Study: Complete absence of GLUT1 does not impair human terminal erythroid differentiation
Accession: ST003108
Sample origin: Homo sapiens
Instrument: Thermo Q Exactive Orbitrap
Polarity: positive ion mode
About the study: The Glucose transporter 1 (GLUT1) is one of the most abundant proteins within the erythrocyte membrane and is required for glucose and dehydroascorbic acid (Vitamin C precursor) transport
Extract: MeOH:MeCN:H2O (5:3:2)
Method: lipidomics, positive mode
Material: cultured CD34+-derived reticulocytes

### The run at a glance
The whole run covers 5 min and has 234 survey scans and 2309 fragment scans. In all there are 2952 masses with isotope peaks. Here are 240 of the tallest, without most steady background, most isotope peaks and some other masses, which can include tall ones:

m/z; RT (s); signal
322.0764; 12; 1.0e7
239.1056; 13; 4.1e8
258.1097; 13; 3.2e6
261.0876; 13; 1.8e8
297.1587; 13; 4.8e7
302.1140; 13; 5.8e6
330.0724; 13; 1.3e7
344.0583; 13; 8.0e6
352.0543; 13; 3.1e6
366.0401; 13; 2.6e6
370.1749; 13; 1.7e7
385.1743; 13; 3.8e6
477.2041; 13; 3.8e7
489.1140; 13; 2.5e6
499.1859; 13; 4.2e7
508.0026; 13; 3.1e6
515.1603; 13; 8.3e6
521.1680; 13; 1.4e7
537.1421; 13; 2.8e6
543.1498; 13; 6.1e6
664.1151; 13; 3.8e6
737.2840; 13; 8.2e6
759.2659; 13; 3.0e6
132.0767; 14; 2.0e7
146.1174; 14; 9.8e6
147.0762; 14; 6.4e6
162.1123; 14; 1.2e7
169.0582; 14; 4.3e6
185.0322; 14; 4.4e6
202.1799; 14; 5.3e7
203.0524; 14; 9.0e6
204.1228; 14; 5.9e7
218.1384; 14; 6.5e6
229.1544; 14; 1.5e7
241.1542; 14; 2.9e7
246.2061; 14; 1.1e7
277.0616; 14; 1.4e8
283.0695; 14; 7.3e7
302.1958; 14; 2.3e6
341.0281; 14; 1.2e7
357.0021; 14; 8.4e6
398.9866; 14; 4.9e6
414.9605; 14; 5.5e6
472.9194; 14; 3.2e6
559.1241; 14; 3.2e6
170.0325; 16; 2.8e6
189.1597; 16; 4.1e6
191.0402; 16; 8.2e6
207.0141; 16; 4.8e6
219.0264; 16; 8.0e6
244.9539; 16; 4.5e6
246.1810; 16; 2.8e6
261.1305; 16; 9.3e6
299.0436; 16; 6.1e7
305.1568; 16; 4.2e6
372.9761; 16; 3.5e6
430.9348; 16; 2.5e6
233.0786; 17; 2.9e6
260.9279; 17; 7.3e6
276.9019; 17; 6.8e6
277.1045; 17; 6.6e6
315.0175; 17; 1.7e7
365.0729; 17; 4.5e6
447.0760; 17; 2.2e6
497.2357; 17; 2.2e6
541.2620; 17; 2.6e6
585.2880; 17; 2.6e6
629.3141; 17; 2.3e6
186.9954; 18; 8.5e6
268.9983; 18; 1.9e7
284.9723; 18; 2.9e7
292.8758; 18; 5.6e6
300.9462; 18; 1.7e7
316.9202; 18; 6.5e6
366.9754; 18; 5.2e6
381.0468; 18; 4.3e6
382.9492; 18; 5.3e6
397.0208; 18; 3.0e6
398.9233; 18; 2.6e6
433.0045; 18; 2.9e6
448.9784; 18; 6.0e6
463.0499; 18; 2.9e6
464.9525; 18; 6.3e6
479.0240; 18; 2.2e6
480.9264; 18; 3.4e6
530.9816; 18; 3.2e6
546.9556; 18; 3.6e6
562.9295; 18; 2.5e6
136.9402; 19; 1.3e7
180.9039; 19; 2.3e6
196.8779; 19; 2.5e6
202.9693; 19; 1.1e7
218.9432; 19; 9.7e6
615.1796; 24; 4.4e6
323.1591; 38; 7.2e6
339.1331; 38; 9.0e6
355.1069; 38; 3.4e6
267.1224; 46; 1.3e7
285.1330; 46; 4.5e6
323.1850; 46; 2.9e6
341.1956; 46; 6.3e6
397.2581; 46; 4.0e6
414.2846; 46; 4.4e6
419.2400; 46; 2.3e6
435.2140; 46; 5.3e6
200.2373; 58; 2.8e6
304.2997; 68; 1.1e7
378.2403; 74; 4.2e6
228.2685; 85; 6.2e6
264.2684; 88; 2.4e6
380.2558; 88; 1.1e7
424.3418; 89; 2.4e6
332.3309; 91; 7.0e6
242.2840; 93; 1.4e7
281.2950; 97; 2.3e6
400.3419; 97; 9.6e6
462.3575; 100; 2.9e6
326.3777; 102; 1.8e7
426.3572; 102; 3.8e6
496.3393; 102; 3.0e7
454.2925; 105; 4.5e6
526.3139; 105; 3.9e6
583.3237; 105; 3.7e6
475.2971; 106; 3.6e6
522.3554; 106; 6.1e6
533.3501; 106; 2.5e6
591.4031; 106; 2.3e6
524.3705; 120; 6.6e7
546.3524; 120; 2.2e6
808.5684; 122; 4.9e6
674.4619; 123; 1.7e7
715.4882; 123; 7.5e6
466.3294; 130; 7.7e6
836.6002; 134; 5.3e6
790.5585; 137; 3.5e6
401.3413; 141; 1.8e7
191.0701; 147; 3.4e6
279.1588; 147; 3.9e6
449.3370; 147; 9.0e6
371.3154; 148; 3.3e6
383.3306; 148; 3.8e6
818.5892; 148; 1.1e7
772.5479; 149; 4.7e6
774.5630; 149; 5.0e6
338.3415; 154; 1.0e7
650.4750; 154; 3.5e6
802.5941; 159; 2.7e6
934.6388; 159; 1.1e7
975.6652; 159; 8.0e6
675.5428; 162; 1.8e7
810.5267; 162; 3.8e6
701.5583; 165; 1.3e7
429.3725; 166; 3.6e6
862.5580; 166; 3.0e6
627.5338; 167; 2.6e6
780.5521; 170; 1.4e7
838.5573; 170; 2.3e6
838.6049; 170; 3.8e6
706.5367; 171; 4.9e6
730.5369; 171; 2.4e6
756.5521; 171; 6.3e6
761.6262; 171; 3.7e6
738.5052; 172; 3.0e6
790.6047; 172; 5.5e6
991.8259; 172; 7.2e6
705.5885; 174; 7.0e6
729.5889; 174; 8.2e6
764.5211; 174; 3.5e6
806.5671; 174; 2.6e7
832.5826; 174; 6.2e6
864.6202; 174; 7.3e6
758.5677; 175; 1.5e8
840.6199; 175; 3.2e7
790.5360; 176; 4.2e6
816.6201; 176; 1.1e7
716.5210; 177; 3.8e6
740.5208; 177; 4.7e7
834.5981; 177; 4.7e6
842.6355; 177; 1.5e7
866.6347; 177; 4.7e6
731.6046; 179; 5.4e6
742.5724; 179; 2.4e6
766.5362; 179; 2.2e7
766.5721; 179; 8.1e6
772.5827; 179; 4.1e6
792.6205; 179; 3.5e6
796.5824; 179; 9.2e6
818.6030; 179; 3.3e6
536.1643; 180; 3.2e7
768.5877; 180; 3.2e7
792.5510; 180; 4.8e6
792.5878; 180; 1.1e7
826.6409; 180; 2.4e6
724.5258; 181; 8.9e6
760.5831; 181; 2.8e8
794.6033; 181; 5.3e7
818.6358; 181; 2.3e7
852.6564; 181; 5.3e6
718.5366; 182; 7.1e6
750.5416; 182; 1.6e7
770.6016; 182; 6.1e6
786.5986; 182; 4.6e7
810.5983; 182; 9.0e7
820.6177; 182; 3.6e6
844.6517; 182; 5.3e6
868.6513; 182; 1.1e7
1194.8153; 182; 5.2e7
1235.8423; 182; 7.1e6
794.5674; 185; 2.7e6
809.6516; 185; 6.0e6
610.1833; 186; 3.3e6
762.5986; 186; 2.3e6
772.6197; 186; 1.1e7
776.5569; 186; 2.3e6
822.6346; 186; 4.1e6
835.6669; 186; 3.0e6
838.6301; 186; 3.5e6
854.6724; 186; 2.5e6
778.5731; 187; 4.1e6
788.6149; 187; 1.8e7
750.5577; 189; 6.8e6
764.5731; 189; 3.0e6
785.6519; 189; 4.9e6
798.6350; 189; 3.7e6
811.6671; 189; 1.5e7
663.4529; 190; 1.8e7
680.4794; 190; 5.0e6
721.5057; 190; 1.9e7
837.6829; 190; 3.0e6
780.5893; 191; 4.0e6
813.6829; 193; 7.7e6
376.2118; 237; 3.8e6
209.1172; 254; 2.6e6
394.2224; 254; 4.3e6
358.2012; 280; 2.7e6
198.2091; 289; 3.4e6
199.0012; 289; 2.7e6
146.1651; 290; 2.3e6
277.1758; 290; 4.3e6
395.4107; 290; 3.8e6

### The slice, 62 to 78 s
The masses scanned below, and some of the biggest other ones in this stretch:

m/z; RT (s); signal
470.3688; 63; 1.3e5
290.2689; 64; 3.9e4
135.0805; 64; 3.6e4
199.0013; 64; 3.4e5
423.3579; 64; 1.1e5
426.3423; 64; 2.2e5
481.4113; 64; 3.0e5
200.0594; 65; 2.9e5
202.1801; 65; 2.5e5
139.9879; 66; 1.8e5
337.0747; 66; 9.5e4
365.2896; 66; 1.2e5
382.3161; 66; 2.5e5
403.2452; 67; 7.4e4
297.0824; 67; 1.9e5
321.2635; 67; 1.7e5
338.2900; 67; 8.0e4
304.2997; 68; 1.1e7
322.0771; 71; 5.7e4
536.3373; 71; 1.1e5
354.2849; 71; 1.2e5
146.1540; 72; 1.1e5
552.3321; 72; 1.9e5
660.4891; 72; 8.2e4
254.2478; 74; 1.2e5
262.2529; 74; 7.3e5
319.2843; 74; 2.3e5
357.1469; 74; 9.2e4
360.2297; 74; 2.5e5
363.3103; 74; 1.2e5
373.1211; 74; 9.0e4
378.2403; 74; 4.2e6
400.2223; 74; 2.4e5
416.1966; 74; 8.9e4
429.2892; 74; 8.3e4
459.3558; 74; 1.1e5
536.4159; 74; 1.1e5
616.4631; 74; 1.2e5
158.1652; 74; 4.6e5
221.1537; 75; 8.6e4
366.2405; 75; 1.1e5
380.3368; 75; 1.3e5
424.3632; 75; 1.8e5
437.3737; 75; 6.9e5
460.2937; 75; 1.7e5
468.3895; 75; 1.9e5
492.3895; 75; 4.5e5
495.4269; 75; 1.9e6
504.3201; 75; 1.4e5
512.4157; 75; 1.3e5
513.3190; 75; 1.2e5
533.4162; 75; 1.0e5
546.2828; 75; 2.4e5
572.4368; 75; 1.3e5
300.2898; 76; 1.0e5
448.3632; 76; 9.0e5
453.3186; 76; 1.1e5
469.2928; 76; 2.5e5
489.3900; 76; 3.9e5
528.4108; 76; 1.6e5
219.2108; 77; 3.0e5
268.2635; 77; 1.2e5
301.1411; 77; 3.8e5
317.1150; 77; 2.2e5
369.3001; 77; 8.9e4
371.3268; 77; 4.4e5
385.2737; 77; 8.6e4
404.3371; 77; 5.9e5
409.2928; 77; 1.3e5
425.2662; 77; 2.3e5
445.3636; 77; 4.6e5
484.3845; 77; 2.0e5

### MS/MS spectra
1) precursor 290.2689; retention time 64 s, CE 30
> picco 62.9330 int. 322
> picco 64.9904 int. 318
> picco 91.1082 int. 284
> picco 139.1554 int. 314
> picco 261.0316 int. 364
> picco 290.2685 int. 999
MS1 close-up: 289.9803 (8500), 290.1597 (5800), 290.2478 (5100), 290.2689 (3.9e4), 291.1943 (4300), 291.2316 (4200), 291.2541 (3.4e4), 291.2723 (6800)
Tentative composition C16H36NO3+. Much of the strong signal is not assigned to this ion.

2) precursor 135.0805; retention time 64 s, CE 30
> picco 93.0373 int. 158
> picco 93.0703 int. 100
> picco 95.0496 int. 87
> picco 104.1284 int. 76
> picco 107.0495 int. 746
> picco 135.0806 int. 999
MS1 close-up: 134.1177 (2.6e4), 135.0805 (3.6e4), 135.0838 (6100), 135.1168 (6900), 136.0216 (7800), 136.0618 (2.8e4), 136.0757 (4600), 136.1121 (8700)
The ion is C9H11O+. Estimated probability 1.00.
Ranked candidates for C9H10O [M+H]+: Chavicol, C=CCc1ccc(O)cc1, p=0.24; 2-allylphenol, C=CCc1ccccc1O, p=0.03; something else, p=0.73

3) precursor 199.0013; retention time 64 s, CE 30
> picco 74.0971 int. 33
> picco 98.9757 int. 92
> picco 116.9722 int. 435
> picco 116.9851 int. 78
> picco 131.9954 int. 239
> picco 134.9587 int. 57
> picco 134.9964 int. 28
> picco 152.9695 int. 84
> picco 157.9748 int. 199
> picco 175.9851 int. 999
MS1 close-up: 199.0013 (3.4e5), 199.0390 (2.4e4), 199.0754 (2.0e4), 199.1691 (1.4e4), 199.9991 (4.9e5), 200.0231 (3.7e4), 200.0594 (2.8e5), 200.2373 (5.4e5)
Reads as inorganic or metal-containing ion. Estimated probability 0.80.

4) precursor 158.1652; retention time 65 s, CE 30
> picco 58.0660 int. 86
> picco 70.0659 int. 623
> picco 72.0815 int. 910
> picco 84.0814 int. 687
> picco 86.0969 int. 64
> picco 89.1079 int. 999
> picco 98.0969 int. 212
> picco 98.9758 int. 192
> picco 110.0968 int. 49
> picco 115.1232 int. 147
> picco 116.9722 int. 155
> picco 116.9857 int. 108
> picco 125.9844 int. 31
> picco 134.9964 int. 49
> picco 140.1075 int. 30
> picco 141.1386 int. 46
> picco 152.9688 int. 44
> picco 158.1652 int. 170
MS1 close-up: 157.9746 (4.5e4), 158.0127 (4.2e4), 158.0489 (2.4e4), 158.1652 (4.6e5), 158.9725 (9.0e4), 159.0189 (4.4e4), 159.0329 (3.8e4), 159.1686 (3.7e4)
C8H20N3+; most likely C8H19N3 as [M+H]+. No structure assigned. Estimated probability 0.95. Class: Organonitrogen compounds.
Ranked candidates for C8H19N3 [M+H]+: NCC=CCNCCCCN (in silico), p=0.15; CNCCCNCC=CCN (in silico), p=0.03; something else, p=0.82

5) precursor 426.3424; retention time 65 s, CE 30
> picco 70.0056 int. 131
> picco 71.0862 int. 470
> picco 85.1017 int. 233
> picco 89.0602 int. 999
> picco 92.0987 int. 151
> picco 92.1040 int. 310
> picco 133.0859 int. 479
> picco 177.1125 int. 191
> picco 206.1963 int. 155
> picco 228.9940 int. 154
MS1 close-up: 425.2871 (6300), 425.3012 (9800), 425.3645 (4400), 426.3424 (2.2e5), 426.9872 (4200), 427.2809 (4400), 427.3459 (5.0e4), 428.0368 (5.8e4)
Tentatively CCCCCCCCCOCCOCCOCCOCCOCCOCCO or a related isomer (C21H44O7, [M+NH4]+). Estimated probability 0.51. Class: Organooxygen compounds.
Ranked candidates for C21H44O7 [M+NH4]+: CCCCCCCCCOCCOCCOCCOCCOCCOCCO, p=0.37; CC(C)CCCCCCOCCOCCOCCOCCOCCOCCO (in silico), p=0.04; something else, p=0.59

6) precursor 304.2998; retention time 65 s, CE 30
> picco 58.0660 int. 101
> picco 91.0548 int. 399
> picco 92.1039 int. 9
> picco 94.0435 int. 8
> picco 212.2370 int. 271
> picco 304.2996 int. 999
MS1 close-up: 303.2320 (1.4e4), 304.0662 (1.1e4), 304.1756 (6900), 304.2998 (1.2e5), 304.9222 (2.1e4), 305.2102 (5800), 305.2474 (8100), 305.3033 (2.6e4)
Benzododecinium, CCCCCCCCCCCC[N+](C)(C)Cc1ccccc1 or a close isomer (C21H38N, [M]+). Estimated probability 0.97. Class: Benzene and substituted derivatives.

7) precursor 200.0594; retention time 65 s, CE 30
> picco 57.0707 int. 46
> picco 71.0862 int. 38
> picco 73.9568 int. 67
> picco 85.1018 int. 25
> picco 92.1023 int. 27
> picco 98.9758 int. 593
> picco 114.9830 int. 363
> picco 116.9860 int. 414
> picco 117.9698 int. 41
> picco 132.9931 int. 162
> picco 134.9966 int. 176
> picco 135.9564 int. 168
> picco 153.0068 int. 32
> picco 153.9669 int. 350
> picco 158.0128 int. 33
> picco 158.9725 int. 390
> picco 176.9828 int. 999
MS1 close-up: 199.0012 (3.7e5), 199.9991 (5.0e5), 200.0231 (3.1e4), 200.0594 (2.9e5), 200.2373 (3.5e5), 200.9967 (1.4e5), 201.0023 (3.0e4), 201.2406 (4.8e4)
Likely calcium adduct ion: CaC8H13N2Na+. Estimated probability 0.72. The spectrum may be mixed.

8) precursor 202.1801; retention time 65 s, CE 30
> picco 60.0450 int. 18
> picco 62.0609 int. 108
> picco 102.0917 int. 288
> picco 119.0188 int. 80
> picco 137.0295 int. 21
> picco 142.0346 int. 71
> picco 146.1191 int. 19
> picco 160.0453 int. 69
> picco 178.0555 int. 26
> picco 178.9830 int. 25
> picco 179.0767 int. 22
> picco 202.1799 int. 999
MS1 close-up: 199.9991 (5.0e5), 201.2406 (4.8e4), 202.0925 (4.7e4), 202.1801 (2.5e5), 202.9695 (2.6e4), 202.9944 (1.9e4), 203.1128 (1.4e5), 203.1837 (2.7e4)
Likely 4-Hydroxy-1-(2-hydroxyethyl)-2,2,6,6-tetramethylpiperidine, CC1(C)CC(O)CC(C)(C)N1CCO or a close isomer (C11H23NO2, [M+H]+). Estimated probability 0.76.
Ranked candidates for C11H23NO2 [M+H]+: 4-Hydroxy-1-(2-hydroxyethyl)-2,2,6,6-tetramethylpiperidine, CC1(C)CC(O)CC(C)(C)N1CCO, p=0.30; something else, p=0.70

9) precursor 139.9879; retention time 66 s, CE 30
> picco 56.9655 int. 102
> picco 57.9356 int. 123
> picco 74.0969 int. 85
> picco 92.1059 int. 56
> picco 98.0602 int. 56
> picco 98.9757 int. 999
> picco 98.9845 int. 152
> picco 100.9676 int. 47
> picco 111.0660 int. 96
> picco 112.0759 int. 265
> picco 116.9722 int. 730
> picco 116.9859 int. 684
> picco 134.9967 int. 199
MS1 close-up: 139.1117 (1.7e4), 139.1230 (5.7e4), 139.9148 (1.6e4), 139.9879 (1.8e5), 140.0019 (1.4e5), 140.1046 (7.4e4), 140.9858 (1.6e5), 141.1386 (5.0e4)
Reads as inorganic or metal-containing ion. Estimated probability 0.80. The spectrum may be mixed.

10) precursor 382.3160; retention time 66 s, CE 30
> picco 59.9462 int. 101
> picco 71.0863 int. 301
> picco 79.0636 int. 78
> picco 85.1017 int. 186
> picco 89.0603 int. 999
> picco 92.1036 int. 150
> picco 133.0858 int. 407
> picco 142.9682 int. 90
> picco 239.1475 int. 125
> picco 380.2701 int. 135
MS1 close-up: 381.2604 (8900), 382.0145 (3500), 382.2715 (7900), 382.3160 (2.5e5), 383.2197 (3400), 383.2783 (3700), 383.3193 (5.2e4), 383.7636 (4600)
Tentatively 3,6,9,12,15-Pentaoxatetracosan-1-ol, CCCCCCCCCOCCOCCOCCOCCOCCO or a related isomer (C19H40O6, [M+NH4]+). Estimated probability 0.51. Class: Organooxygen compounds.
Ranked candidates for C19H40O6 [M+NH4]+: 3,6,9,12,15-Pentaoxatetracosan-1-ol, CCCCCCCCCOCCOCCOCCOCCOCCO, p=0.37; CCC(C)CCCCCOCCOCCOCCOCCOCCO, p=0.07; CCCCCCC(C)COCCOCCOCCOCCOCCO, p=0.07; CCCC(C)CCCCOCCOCCOCCOCCOCCO, p=0.05; CCCCCC(C)CCOCCOCCOCCOCCOCCO, p=0.05; something else, p=0.39

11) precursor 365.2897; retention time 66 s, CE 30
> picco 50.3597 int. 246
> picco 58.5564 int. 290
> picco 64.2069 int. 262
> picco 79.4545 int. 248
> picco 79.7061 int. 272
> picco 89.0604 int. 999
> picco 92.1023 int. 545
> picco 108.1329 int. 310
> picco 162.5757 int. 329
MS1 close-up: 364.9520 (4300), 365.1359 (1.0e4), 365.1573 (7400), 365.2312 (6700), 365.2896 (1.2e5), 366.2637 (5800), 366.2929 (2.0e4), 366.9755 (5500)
Tentative composition C19H41O6+. Much of the strong signal is not assigned to this ion.

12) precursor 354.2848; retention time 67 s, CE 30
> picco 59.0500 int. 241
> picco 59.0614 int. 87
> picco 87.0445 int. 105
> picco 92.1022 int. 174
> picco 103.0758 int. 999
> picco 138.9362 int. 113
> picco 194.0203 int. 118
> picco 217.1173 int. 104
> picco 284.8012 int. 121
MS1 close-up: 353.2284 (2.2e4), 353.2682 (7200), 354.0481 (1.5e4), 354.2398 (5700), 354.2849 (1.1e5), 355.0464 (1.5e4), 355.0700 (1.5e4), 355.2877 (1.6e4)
Tentative composition C17H40NO6+. Estimated probability 0.69. Class: Organooxygen compounds. This scan alone may not settle the call.
Ranked candidates for C17H36O6 [M+NH4]+: CCCCCCOCCOCCOCCOCCOCCOC, p=0.14; something else, p=0.86

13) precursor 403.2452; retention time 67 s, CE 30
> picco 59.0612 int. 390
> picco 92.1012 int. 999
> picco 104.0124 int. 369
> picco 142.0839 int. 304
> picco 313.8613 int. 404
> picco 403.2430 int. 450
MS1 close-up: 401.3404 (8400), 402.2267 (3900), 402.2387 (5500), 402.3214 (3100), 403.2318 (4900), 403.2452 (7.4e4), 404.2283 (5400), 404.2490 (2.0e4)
Tentative composition C19H40KO6+. Another ion of the same compound would help confirm this. Much of the strong signal is not assigned to this ion.

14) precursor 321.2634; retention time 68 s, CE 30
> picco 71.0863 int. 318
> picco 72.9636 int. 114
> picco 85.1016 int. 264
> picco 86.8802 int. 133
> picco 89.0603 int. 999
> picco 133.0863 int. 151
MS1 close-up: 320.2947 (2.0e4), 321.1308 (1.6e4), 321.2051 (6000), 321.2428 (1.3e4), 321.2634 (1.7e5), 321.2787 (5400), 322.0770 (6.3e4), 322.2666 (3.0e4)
C17H37O5+; most likely C17H36O5 as [M+H]+. No structure assigned. Estimated probability 0.96. Class: Organooxygen compounds.

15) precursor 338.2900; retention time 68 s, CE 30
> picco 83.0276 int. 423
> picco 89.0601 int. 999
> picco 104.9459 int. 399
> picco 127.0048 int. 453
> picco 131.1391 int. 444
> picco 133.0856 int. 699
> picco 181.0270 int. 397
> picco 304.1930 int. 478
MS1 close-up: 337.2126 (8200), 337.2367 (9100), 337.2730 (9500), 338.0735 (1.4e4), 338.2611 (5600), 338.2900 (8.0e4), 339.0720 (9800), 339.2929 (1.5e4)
Elutes with scan 14, and the two masses fit one molecule, C17H36O5, as [M+H]+ there and [M+NH4]+ here. The ion is then C17H40NO5+.

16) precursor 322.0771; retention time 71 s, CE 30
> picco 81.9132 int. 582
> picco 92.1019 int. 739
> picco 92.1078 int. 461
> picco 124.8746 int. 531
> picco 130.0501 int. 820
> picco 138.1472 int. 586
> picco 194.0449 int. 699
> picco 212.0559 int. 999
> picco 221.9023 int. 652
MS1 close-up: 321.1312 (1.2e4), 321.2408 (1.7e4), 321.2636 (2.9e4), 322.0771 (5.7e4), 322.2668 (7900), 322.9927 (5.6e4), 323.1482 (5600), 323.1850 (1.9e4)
The ion is C11H16NO10+. This scan alone may not settle the call. Much of the strong signal is not assigned to this ion.

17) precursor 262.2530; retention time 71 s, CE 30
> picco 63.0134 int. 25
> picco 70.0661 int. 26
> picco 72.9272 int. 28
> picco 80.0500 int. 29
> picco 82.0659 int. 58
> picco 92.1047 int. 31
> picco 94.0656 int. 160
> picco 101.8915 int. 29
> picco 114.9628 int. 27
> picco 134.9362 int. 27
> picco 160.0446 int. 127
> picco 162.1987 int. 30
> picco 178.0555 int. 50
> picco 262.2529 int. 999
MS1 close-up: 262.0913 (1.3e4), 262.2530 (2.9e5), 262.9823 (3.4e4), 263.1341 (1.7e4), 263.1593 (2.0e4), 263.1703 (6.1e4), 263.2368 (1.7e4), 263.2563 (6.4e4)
The ion is C18H32N+. This scan alone may not settle the call.

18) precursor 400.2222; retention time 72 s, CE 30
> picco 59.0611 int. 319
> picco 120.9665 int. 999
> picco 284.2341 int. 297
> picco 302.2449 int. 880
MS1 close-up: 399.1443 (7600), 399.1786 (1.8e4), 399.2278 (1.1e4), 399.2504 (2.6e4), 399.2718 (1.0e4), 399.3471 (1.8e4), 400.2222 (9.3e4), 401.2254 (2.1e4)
Tentative composition C18H36NNaO5P+. Much of the strong signal is not assigned to this ion.

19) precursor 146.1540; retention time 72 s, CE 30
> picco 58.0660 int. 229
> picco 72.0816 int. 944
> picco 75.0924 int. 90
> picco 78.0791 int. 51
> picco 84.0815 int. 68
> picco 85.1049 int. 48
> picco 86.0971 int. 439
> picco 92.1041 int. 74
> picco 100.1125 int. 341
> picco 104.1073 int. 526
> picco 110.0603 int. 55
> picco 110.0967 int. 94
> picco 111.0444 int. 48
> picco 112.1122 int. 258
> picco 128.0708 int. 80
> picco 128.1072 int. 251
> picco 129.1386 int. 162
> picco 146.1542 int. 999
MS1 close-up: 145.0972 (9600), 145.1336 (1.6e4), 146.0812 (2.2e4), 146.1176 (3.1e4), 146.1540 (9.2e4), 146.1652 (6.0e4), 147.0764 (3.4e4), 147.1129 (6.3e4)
Losses from the precursor: C3H6 to 104.1073, C2H6O to 100.1125. C8H20NO+; most likely C8H19NO as [M+H]+. No structure assigned. Estimated probability 0.86. Class: Organonitrogen compounds. The spectrum may be mixed.

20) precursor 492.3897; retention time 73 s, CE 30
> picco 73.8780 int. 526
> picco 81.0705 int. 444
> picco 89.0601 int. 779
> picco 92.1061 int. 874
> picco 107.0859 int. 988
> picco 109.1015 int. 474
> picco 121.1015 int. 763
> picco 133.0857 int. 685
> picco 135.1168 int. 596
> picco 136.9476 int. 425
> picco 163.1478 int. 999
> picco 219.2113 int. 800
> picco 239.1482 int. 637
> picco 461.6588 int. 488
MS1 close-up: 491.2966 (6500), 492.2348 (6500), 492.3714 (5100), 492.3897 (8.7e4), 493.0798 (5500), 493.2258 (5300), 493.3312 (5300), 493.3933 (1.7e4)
C26H54NO7+; most likely C26H50O7 as [M+NH4]+. No structure assigned. This scan alone may not settle the call. Estimated probability 0.86.

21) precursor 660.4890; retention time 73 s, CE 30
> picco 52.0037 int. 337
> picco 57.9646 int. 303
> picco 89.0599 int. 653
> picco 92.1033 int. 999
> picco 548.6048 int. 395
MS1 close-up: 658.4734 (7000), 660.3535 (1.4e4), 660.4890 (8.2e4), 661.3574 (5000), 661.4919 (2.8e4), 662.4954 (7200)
The ion is C32H70NO12+. This scan alone may not settle the call. Much of the strong signal is not assigned to this ion.

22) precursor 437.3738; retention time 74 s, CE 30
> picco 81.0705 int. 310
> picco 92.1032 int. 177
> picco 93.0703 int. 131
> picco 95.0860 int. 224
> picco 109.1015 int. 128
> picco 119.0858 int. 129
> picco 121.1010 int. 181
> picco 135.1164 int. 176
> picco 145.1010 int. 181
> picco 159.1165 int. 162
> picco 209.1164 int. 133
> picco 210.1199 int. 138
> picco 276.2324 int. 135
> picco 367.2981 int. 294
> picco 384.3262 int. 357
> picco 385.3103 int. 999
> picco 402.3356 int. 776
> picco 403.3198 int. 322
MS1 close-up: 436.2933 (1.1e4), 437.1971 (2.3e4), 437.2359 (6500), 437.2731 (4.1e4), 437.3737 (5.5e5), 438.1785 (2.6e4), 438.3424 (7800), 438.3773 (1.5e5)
Fragments with one fitting formula: 121.1010 C9H13+, 119.0858 C9H11+, 95.0860 C7H11+, 93.0703 C7H9+, 81.0705 C6H9+. No formula scored well. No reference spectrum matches.

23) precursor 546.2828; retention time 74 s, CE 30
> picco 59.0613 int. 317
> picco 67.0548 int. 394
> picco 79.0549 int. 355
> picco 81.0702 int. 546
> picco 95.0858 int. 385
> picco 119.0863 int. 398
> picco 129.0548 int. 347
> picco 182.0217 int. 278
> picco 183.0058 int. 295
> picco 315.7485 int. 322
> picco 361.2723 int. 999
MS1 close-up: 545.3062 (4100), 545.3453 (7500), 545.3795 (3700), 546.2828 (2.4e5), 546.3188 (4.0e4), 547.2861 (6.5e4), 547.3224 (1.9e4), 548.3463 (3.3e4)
Tentative composition C26H45NO9P+. This scan alone may not settle the call. Estimated probability 0.70.

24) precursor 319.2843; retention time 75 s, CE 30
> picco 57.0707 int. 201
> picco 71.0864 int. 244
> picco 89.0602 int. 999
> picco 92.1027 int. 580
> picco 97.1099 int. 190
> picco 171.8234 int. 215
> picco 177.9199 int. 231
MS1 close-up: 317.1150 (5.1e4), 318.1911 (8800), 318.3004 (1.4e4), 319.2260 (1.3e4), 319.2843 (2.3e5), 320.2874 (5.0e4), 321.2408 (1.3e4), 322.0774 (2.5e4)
Tentatively Triethylene Glycol Monododecyl Ether, CCCCCCCCCCCCOCCOCCOCCO or a related isomer (C18H38O4, [M+H]+). Estimated probability 0.55.
Ranked candidates for C18H38O4 [M+H]+: Triethylene Glycol Monododecyl Ether, CCCCCCCCCCCCOCCOCCOCCO, p=0.23; something else, p=0.77

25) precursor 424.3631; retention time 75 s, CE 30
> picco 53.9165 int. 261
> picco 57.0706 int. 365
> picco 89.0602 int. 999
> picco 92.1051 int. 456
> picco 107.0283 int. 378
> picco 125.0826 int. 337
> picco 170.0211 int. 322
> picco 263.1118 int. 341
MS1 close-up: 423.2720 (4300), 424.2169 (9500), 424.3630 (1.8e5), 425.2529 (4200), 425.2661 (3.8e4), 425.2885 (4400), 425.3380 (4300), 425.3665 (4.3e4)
Tentatively Laureth-5, CCCCCCCCCCCCOCCOCCOCCOCCOCCO or a related isomer (C22H46O6, [M+NH4]+).

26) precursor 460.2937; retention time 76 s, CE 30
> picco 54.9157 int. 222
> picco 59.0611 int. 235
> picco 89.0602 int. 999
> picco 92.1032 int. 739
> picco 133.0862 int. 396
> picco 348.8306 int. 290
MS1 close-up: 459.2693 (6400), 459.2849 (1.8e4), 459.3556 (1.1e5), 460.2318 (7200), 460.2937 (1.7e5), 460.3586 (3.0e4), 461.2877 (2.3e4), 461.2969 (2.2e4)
Tentative composition C20H46NO8S+. This scan alone may not settle the call. Much of the strong signal is not assigned to this ion.

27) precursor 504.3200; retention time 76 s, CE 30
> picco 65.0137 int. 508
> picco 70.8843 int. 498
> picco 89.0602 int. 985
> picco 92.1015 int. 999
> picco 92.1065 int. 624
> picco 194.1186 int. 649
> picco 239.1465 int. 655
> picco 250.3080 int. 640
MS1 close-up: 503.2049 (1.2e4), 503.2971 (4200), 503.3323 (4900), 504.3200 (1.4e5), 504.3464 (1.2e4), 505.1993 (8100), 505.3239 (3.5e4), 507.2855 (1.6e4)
The ion is C22H50NO9S+. This scan alone may not settle the call. Much of the strong signal is not assigned to this ion.

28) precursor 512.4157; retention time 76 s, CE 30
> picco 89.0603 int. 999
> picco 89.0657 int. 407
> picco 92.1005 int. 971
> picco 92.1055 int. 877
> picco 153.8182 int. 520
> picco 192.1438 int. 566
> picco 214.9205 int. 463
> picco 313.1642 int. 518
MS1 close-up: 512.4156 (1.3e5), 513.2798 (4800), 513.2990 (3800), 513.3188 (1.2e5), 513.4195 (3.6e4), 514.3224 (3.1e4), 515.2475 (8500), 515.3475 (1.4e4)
Tentative composition C26H58NO8+. This scan alone may not settle the call. Much of the strong signal is not assigned to this ion.

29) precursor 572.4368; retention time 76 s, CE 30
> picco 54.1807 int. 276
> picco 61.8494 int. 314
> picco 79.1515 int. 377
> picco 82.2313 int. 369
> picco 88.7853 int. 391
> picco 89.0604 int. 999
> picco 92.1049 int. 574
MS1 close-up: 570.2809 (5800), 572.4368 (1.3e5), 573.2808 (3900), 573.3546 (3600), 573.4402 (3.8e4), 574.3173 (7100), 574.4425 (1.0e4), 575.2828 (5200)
Tentative composition C28H62NO10+. This scan alone may not settle the call. Much of the strong signal is not assigned to this ion.

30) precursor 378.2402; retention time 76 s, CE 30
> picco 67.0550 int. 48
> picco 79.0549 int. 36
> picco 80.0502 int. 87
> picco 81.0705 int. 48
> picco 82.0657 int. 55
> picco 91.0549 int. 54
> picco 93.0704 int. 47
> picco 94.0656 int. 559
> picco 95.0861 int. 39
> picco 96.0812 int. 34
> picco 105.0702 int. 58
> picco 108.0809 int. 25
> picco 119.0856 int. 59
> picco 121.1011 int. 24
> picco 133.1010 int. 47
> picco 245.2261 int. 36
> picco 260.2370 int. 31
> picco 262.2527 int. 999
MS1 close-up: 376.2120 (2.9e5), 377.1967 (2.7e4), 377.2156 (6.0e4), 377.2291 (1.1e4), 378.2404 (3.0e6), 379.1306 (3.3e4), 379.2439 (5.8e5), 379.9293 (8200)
Elutes with scan 18, and the two masses fit one molecule, C18H36NO5P, as [M+Na]+ there and [M+H]+ here. That would make the ion C18H37NO5P+.

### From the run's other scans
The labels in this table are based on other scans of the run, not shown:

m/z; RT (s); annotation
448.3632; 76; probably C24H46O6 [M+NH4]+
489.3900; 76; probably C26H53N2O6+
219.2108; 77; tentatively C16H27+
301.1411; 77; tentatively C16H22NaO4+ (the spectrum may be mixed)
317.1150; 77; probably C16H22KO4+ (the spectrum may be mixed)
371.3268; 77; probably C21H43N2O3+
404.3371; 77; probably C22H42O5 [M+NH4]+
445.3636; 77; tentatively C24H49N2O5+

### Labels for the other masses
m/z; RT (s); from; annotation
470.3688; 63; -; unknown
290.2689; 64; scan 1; tentatively C16H36NO3+ (the spectrum may be mixed)
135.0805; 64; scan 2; C9H11O+
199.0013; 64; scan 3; probably an inorganic or metal-containing ion
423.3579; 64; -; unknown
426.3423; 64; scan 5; tentatively CCCCCCCCCOCCOCCOCCOCCOCCOCCO or an isomer, C21H44O7 [M+NH4]+, usually a lab contaminant
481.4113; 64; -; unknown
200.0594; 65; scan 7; probably a calcium adduct ion
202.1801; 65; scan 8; likely 4-Hydroxy-1-(2-hydroxyethyl)-2,2,6,6-tetramethylpiperidine or an isomer, C11H23NO2 [M+H]+, usually a lab contaminant
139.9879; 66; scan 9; probably an inorganic or metal-containing ion
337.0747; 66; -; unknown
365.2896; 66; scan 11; tentatively C19H41O6+ (the spectrum may be mixed)
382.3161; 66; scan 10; tentatively 3,6,9,12,15-Pentaoxatetracosan-1-ol or an isomer, C19H40O6 [M+NH4]+, usually a lab contaminant
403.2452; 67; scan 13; tentatively C19H40KO6+ (the spectrum may be mixed)
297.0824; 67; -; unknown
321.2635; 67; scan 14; probably C17H36O5 [M+H]+
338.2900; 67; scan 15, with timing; probably [M+NH4]+ of the molecule that gives 321.2635 (C17H36O5)
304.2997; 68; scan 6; Benzododecinium or an isomer, C21H38N [M]+, usually a lab contaminant
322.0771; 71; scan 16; probably C11H16NO10+ (the spectrum may be mixed)
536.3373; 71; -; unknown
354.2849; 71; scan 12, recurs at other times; tentatively C17H40NO6+ (perhaps background, or a peak's tail)
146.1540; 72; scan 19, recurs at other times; probably C8H19NO [M+H]+ (the spectrum may be mixed) (perhaps background, or a peak's tail)
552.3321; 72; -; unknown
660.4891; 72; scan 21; probably C32H70NO12+ (the spectrum may be mixed)
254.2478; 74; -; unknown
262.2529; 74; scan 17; probably C18H32N+
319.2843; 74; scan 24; tentatively Triethylene Glycol Monododecyl Ether or an isomer, C18H38O4 [M+H]+, usually a lab contaminant
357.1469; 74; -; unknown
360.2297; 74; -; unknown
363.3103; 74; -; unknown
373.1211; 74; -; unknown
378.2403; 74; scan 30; probably C18H37NO5P+, which with 400.2223 and 416.1966 fits [M+H]+ of C18H36NO5P
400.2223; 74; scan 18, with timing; probably [M+Na]+ of the molecule that gives 378.2403 (C18H36NO5P)
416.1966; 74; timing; probably [M+K]+ of the molecule that gives 378.2403 (C18H36NO5P)
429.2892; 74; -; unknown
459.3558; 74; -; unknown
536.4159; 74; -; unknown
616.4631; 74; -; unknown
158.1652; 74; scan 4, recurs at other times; probably C8H19N3 [M+H]+ (perhaps background, or a peak's tail)
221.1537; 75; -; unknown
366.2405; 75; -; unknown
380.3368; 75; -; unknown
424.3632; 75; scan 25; tentatively Laureth-5 or an isomer, C22H46O6 [M+NH4]+, usually a lab contaminant
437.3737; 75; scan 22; unknown
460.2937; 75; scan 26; tentatively C20H46NO8S+ (the spectrum may be mixed)
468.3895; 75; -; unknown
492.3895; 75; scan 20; probably C26H50O7 [M+NH4]+
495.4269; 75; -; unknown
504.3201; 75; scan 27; probably C22H50NO9S+ (the spectrum may be mixed)
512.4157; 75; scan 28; tentatively C26H58NO8+ (the spectrum may be mixed)
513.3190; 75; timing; probably [M+K]+ of the molecule that gives 492.3895 (C26H50O7)
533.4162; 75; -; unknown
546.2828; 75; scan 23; tentatively C26H45NO9P+
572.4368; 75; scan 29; tentatively C28H62NO10+ (the spectrum may be mixed)
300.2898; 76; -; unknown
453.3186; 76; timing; probably [M+Na]+ of the molecule that gives 448.3632 (C24H46O6)
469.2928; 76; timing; probably [M+K]+ of the molecule that gives 448.3632 (C24H46O6)
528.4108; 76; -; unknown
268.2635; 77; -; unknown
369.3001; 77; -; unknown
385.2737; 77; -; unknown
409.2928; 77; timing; probably [M+Na]+ of the molecule that gives 404.3371 (C22H42O5)
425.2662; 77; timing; probably [M+K]+ of the molecule that gives 404.3371 (C22H42O5)
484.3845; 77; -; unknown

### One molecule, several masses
- At 67 s, 2 masses probably come from one molecule, C17H36O5: 321.2635 [M+H]+ and 338.2900 [M+NH4]+.
- At 74 s, 3 masses probably come from one molecule, C18H36NO5P: 378.2403 [M+H]+, 400.2223 [M+Na]+ and 416.1966 [M+K]+.
- At 75 s, 2 masses probably come from one molecule, C26H50O7: 492.3895 [M+NH4]+ and 513.3190 [M+K]+.
- At 76 s, 3 masses probably come from one molecule, C24H46O6: 448.3632 [M+NH4]+, 453.3186 [M+Na]+ and 469.2928 [M+K]+.
- At 77 s, 3 masses probably come from one molecule, C22H42O5: 404.3371 [M+NH4]+, 409.2928 [M+Na]+ and 425.2662 [M+K]+.